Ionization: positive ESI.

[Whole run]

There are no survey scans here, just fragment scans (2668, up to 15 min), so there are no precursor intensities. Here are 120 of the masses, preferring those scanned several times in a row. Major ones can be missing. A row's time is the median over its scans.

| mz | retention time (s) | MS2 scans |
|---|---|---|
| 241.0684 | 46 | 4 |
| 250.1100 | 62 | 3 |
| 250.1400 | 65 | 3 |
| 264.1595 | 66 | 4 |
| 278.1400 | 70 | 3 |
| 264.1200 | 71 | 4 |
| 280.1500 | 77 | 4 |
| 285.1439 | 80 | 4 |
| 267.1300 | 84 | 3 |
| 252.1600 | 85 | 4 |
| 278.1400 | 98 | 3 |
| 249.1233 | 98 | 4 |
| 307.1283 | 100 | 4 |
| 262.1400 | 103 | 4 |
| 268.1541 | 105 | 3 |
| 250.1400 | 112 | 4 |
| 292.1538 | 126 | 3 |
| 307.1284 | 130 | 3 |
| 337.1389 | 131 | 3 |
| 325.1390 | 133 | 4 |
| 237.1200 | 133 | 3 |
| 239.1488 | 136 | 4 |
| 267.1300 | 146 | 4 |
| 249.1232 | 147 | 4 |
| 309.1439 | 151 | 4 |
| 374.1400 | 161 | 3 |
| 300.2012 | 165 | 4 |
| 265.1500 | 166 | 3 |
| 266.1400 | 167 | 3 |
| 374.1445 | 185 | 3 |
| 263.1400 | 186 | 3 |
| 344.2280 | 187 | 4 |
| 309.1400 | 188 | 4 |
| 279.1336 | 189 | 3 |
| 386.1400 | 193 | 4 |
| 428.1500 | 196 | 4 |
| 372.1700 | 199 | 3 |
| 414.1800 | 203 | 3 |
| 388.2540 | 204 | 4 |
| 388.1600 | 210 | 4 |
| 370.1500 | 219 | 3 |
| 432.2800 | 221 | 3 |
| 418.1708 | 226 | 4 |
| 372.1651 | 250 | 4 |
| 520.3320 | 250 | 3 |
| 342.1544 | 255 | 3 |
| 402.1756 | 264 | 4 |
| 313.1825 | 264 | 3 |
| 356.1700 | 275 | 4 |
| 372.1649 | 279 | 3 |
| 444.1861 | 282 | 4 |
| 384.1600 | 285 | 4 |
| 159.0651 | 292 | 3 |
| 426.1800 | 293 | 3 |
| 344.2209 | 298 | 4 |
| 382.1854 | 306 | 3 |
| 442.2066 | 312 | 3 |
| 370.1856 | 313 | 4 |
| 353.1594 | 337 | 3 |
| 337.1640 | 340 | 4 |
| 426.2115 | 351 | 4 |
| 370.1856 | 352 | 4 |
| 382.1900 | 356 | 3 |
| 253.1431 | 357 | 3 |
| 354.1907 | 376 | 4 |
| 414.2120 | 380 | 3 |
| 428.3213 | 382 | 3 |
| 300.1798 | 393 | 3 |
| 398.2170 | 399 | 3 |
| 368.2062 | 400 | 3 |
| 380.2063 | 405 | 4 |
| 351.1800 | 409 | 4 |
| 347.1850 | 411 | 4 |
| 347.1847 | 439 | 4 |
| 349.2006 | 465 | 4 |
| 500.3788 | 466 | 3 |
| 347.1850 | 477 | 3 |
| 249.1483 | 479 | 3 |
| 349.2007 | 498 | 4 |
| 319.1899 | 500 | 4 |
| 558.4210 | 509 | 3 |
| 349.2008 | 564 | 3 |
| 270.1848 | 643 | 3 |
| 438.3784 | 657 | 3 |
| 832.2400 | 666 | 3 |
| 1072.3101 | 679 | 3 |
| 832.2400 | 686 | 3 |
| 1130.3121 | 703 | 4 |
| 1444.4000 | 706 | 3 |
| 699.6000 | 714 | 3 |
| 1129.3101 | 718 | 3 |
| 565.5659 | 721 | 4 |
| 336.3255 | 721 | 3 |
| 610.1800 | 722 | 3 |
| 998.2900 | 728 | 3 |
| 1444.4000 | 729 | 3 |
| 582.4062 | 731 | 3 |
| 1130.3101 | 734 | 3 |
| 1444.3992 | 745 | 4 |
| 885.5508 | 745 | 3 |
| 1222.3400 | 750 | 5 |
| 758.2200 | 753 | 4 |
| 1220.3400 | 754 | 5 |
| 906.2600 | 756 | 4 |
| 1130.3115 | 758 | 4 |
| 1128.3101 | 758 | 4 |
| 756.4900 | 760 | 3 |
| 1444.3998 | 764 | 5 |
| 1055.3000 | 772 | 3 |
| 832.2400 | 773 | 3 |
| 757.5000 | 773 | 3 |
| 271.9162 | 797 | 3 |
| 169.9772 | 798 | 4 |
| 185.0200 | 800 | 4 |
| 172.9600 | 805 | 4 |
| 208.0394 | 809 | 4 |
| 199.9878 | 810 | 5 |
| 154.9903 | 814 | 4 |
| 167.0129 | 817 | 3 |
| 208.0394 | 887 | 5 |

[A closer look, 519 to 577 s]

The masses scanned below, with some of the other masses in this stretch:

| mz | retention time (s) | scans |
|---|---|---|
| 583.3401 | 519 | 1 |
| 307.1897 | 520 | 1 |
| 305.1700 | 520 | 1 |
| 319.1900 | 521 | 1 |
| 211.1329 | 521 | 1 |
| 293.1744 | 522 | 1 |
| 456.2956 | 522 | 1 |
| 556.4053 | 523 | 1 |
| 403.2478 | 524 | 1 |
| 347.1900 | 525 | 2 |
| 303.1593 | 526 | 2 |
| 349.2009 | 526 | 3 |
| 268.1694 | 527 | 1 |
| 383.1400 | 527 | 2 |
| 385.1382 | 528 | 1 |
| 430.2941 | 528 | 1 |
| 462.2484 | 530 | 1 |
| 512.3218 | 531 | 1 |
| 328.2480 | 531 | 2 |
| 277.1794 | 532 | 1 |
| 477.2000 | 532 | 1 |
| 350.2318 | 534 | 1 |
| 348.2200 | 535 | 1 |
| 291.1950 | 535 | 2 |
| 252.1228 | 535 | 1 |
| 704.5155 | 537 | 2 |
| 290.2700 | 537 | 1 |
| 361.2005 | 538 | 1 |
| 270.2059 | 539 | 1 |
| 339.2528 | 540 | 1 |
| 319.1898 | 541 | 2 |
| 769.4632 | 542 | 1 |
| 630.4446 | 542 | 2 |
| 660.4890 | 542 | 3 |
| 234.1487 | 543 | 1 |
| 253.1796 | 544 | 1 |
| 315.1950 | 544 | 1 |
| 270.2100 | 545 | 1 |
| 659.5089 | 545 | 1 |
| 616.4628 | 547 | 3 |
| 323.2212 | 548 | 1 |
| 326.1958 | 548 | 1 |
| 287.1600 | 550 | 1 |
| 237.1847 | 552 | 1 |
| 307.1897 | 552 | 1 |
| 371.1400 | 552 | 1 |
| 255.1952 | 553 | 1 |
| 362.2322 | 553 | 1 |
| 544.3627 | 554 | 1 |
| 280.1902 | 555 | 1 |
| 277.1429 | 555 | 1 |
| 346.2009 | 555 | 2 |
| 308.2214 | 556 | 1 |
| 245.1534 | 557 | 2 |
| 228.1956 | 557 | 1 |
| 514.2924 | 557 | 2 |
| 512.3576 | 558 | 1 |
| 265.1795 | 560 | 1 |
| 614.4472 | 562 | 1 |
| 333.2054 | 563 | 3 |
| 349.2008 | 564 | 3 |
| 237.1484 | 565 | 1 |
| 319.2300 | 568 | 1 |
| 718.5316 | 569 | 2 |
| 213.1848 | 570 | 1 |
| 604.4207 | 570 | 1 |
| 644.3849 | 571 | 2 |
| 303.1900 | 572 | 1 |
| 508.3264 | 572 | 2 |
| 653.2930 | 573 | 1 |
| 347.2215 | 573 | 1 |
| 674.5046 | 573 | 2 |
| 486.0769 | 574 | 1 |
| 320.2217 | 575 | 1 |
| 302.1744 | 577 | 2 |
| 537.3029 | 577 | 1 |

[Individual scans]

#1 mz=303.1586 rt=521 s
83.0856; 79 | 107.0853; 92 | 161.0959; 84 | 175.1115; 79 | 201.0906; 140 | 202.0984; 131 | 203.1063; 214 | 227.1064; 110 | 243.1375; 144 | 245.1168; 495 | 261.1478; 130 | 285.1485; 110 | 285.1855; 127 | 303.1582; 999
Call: Fragment formulas: 245.1168 C15H17O3+, 203.1063 C13H15O2+. Ion formula C18H23O4+; adduct and structure open.

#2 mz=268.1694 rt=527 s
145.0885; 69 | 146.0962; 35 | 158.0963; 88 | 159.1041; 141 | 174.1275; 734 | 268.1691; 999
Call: C18H22NO+; most likely C18H21NO as [M+H]+. No structure assigned.

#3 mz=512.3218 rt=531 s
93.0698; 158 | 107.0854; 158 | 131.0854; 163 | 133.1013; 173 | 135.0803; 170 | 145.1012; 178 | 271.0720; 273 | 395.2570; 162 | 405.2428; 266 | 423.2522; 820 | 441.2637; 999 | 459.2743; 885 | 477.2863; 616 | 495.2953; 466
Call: Fragments: 495.2953 C27H43O8+, 459.2743 C27H39O6+, 441.2637 C27H37O5+, 423.2522 C27H35O4+. C27H46NO8+; most likely C27H42O8 as [M+NH4]+. No structure assigned.

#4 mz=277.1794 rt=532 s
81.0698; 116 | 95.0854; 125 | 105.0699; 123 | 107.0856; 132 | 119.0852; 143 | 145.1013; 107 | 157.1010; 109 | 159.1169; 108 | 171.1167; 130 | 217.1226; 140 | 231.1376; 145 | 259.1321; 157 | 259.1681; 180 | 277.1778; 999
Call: Ion formula C17H25O3+; adduct and structure open.

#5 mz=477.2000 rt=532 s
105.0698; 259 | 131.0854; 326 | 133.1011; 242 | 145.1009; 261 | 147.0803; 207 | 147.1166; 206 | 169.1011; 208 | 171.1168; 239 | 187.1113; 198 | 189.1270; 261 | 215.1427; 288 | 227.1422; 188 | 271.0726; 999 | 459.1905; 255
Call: By mass alone: 171.1168 C13H15+, 169.1011 C13H13+, 133.1011 C10H13+, 131.0854 C10H11+, 105.0698 C8H9+. Candidate ion formulas, none certain: C19H33N4O8S+, score 0.13. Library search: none.

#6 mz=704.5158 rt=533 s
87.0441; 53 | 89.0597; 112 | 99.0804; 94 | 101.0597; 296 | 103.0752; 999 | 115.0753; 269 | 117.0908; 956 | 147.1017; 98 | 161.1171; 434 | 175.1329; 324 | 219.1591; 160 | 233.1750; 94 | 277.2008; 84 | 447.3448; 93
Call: C34H74NO13+; most likely C34H70O13 as [M+NH4]+. No structure assigned.

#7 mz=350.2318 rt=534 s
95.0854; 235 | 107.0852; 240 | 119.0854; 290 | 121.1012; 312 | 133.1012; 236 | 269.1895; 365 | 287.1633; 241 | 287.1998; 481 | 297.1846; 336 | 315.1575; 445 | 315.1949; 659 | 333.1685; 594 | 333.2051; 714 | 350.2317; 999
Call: C20H32NO4+; most likely C20H28O4 as [M+NH4]+. No structure assigned.

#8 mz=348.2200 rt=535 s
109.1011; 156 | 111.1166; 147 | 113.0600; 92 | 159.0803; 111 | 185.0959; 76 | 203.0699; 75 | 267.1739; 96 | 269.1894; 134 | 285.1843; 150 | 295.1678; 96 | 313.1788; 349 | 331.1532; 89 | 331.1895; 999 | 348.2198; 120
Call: By mass alone: 113.0600 C6H9O2+, 111.1166 C8H15+, 109.1011 C8H13+. Formula: undetermined. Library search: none.

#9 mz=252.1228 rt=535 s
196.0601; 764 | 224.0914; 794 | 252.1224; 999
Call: Losses from the precursor: C2H4 to 224.0914, C4H8 to 196.0601. Likely CCOC(=O)c1cc(C(=O)OCC)c(C)nc1C (C13H17NO4, [M+H]+).
Ranked candidates for C13H17NO4 [M+H]+:
CCOC(=O)c1cc(C(=O)OCC)c(C)nc1C (73%)
diethyl 2-ethylpyridine-3,5-dicarboxylate, CCOC(=O)c1cnc(CC)c(C(=O)OCC)c1 (8%)
not listed (19%)

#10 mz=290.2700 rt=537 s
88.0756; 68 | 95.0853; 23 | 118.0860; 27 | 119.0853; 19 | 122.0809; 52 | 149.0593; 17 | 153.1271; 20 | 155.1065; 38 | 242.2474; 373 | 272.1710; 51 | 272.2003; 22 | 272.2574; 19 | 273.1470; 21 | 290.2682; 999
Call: Tentative composition C16H36NO3+. A better scan would help confirm this.

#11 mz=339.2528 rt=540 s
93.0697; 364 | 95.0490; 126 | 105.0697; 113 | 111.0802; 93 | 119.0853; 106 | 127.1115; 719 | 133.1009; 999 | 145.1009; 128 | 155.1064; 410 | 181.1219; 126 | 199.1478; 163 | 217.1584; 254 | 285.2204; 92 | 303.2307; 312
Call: Losses from the precursor: 2 H2O to 303.2307. C20H35O4+; most likely C20H34O4 as [M+H]+. No structure assigned.

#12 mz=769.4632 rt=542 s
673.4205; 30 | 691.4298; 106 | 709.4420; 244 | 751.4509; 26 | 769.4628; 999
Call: Losses from the precursor: H2O to 751.4509, C2H4O2 to 709.4420. Formula: undetermined. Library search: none.

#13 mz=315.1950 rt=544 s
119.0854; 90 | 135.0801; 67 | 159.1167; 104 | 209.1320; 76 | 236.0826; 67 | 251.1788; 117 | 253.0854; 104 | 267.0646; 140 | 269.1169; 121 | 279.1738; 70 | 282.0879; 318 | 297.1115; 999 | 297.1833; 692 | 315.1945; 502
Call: Losses from the precursor: H2O to 297.1833, CH2O2 + H2O to 251.1788. Peaks explained: 251.1788 C19H23+, 159.1167 C12H15+, 119.0854 C9H11+. Ion formula C20H27O3+; adduct and structure open. Much of the strong signal is not assigned to this ion.

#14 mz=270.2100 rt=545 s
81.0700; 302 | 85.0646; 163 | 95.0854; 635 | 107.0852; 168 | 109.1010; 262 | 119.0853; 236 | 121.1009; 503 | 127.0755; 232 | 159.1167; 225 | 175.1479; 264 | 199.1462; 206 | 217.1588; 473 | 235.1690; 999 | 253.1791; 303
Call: Formula: undetermined. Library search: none.

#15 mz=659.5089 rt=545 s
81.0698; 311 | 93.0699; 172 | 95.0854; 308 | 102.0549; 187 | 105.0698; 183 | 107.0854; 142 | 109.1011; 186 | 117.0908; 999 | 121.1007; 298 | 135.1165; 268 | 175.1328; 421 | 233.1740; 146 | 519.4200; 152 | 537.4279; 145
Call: By mass alone: 135.1165 C10H15+, 121.1007 C9H13+, 117.0908 C6H13O2+, 95.0854 C7H11+, 81.0698 C6H9+. Formula: undetermined. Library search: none.

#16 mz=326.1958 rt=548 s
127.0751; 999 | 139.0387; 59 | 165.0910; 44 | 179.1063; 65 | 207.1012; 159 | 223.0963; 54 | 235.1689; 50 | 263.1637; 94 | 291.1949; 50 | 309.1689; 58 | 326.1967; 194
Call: Ion formula C17H28NO5+; adduct and structure open.

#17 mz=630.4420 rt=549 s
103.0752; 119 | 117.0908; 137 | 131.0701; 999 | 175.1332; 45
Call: Fragment formulas: 131.0701 C6H11O3+, 117.0908 C6H13O2+, 103.0752 C5H11O2+. C30H64NO12+; most likely C30H60O12 as [M+NH4]+. No structure assigned.
Ranked candidates for C30H60O12 [M+NH4]+:
CC(O)COC(C)COC(C)COC(C)COC(C)COC(C)COC(C)COC(C)COC(C)COC(C)C(=O)O (in silico) (9%)
CC(O)COC(C)COC(C)COC(C)COC(C)COC(C)COC(C)COC(C)COC(C)COCCC(=O)O (6%)
not listed (85%)

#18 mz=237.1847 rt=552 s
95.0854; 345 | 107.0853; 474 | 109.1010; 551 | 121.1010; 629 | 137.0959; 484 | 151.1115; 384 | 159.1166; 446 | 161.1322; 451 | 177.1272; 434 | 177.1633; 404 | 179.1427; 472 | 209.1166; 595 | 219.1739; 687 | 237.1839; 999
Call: Ion formula C15H25O2+; adduct and structure open.

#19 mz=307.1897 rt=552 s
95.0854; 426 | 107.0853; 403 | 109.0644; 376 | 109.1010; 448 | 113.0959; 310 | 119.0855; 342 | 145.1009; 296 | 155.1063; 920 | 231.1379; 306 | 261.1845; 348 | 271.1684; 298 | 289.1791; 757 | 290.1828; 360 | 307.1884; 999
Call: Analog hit: Dihydroartemisinin | CC1CCC2C(C)C(O)OC3OC4(C)CCC1C32OO4 | [M+H-2H2O]+ | delta +58.0419 | +C3H6O. That gives C18H27O4+. The link is tentative.

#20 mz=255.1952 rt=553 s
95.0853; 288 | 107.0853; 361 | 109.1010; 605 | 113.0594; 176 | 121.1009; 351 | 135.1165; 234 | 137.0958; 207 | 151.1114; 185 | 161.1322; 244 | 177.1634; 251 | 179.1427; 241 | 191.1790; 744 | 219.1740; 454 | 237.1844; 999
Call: Ion formula C15H27O3+; adduct and structure open.

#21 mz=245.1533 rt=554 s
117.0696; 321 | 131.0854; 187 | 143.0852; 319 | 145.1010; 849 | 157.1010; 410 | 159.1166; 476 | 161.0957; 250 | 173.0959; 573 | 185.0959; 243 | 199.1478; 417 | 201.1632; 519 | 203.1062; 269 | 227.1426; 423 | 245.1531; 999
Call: Ion formula C16H21O2+; adduct and structure open.

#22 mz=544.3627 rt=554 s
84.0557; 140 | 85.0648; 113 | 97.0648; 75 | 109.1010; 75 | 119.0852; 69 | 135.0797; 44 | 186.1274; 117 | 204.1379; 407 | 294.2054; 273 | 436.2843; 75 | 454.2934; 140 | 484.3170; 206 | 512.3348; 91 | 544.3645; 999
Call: Peaks explained: 512.3348 C31H46NO5+, 454.2934 C28H40NO4+, 294.2054 C17H28NO3+, 204.1379 C13H18NO+, 186.1274 C13H16N+, 85.0648 C5H9O+. Tentative composition C32H50NO6+.

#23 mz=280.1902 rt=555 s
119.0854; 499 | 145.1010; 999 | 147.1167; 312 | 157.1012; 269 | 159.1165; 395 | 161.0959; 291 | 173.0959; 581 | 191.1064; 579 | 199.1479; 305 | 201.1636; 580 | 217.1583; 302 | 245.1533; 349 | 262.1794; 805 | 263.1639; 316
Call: Ion formula C16H26NO3+; adduct and structure open.

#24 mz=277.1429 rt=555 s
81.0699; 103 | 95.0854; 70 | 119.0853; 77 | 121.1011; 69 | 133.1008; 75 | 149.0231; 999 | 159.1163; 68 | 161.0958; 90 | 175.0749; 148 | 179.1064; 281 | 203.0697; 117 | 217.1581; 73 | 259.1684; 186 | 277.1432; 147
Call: Fragment formulas: 179.1064 C11H15O2+, 175.0749 C11H11O2+, 149.0231 C8H5O3+. Ion formula C16H21O4+; adduct and structure open.

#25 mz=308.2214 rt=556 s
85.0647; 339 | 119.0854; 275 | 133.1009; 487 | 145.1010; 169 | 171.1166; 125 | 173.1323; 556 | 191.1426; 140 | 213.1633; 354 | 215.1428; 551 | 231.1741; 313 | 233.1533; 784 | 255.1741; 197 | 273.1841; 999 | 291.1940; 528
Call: C18H30NO3+; most likely C18H26O3 as [M+NH4]+. No structure assigned.

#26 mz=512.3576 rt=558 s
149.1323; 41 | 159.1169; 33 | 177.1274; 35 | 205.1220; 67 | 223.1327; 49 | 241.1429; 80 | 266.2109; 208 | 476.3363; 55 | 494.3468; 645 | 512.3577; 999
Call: C28H50NO7+; most likely C28H49NO7 as [M+H]+. No structure assigned.

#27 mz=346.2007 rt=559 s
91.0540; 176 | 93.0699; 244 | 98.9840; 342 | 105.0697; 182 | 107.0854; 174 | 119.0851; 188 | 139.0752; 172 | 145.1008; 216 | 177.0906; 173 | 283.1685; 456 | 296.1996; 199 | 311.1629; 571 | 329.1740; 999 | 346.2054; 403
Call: Fragment formulas: 329.1740 C20H25O4+, 311.1629 C20H23O3+, 283.1685 C19H23O2+, 93.0699 C7H9+. Ion formula C20H28NO4+; adduct and structure open.

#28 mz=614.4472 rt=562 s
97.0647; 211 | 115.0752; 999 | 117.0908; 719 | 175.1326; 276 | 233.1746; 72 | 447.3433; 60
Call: C30H64NO11+; most likely C30H60O11 as [M+NH4]+. No structure assigned. Likely class: Organooxygen compounds.
Ranked candidates for C30H60O11 [M+NH4]+:
CC(O)COC(C)COC(C)COC(C)COC(C)COC(C)COC(C)COC(C)COC(C)COCC1CO1 (in silico) (14%)
CC(CO)OCC(C)OCC(C)OCC(C)OCC(C)OCC(C)OCC(C)OCC(C)OCC(C)OCC1CO1 (in silico) (3%)
not listed (83%)

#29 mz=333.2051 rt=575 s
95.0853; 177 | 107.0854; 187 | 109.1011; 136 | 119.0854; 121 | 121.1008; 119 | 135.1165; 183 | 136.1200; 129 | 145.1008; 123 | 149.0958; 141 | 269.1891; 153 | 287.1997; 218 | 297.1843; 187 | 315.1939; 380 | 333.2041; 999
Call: Level 3: related to the [M+H-H2O]+ ion of 12,15-dihydroxy-7-methyl-8-oxabicyclo[11.3.0]hexadeca-2,10-dien-9-one, CC1CCCC=CC2CC(O)CC2C(O)C=CC(=O)O1, with +C4H6O (+70.0419 Da). Ion formula C20H29O4+. Treat the relationship as a lead only.

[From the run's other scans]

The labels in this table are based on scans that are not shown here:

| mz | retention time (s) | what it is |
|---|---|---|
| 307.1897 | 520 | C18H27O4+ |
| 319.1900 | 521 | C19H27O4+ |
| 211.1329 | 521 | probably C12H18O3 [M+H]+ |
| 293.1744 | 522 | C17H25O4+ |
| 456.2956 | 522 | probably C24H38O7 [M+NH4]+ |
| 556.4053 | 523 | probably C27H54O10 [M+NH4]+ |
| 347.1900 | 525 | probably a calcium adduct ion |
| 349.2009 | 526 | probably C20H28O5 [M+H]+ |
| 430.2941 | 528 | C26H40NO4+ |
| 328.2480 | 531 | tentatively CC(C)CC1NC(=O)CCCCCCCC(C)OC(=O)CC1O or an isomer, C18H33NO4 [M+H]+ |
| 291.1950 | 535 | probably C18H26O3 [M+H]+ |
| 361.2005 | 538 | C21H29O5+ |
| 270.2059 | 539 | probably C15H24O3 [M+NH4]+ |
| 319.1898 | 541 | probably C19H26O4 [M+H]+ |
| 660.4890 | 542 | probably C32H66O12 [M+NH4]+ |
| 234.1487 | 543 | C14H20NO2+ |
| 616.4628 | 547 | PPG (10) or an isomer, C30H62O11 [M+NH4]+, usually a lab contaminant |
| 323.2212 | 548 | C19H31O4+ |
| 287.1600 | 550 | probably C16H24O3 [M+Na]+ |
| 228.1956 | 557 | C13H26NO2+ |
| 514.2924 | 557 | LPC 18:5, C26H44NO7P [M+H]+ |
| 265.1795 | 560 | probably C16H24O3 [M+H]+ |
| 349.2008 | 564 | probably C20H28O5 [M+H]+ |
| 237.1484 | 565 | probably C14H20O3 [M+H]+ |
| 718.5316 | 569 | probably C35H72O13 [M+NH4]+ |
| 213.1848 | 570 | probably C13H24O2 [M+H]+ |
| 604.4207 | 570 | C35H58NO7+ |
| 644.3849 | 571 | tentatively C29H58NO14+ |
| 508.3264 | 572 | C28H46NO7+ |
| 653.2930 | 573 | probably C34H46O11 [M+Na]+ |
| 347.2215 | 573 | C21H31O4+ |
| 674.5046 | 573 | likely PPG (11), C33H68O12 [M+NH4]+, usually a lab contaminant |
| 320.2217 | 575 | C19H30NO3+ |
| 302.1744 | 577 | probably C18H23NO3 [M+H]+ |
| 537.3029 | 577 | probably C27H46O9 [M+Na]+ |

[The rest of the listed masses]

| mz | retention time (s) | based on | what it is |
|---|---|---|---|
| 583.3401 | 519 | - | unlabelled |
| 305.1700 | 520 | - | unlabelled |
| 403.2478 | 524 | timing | probably [M+H-2H2O]+ of the molecule that gives 456.2956 (C24H38O7) |
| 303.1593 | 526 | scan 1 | C18H23O4+ |
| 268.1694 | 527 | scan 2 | probably C18H21NO [M+H]+ |
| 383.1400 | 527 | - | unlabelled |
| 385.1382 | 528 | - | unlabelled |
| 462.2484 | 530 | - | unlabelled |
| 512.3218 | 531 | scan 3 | probably C27H42O8 [M+NH4]+ |
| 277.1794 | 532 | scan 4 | C17H25O3+ |
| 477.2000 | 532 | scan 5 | unlabelled |
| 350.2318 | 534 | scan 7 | probably C20H28O4 [M+NH4]+ |
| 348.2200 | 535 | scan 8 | unlabelled |
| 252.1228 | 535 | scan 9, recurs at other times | likely CCOC(=O)c1cc(C(=O)OCC)c(C)nc1C, C13H17NO4 [M+H]+ (perhaps background, or a peak's tail) |
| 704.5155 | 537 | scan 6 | probably C34H70O13 [M+NH4]+ |
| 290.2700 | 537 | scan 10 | tentatively C16H36NO3+ |
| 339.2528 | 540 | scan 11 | probably C20H34O4 [M+H]+ |
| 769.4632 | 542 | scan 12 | unlabelled |
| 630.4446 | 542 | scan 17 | probably C30H60O12 [M+NH4]+ |
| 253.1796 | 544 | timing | probably [M+H]+ of the molecule that gives 270.2059 (C15H24O3) |
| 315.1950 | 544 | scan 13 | probably C20H27O3+ (the spectrum may be mixed) |
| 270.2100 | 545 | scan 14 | unlabelled |
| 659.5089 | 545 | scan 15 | unlabelled |
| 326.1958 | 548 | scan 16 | C17H28NO5+ |
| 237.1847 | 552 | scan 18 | C15H25O2+ |
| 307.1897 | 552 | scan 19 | C18H27O4+ |
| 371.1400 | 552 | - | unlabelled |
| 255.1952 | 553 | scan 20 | C15H27O3+ |
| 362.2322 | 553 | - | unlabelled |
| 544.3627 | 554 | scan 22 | tentatively C32H50NO6+ |
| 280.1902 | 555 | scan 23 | C16H26NO3+ |
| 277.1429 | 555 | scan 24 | C16H21O4+ |
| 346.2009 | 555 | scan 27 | C20H28NO4+ |
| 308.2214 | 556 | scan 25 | probably C18H26O3 [M+NH4]+ |
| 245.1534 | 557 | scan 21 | C16H21O2+ |
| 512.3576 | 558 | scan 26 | probably C28H49NO7 [M+H]+ |
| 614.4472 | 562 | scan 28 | probably C30H60O11 [M+NH4]+ |
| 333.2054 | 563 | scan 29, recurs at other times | C20H29O4+ (perhaps background, or a peak's tail) |
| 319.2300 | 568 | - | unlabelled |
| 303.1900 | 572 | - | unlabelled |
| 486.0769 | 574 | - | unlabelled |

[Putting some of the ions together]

- At 522 s, 2 masses probably come from one molecule, C24H38O7: 456.2956 [M+NH4]+ and 403.2478 [M+H-2H2O]+.
- At 539 s, 2 masses probably come from one molecule, C15H24O3: 270.2059 [M+NH4]+ and 253.1796 [M+H]+.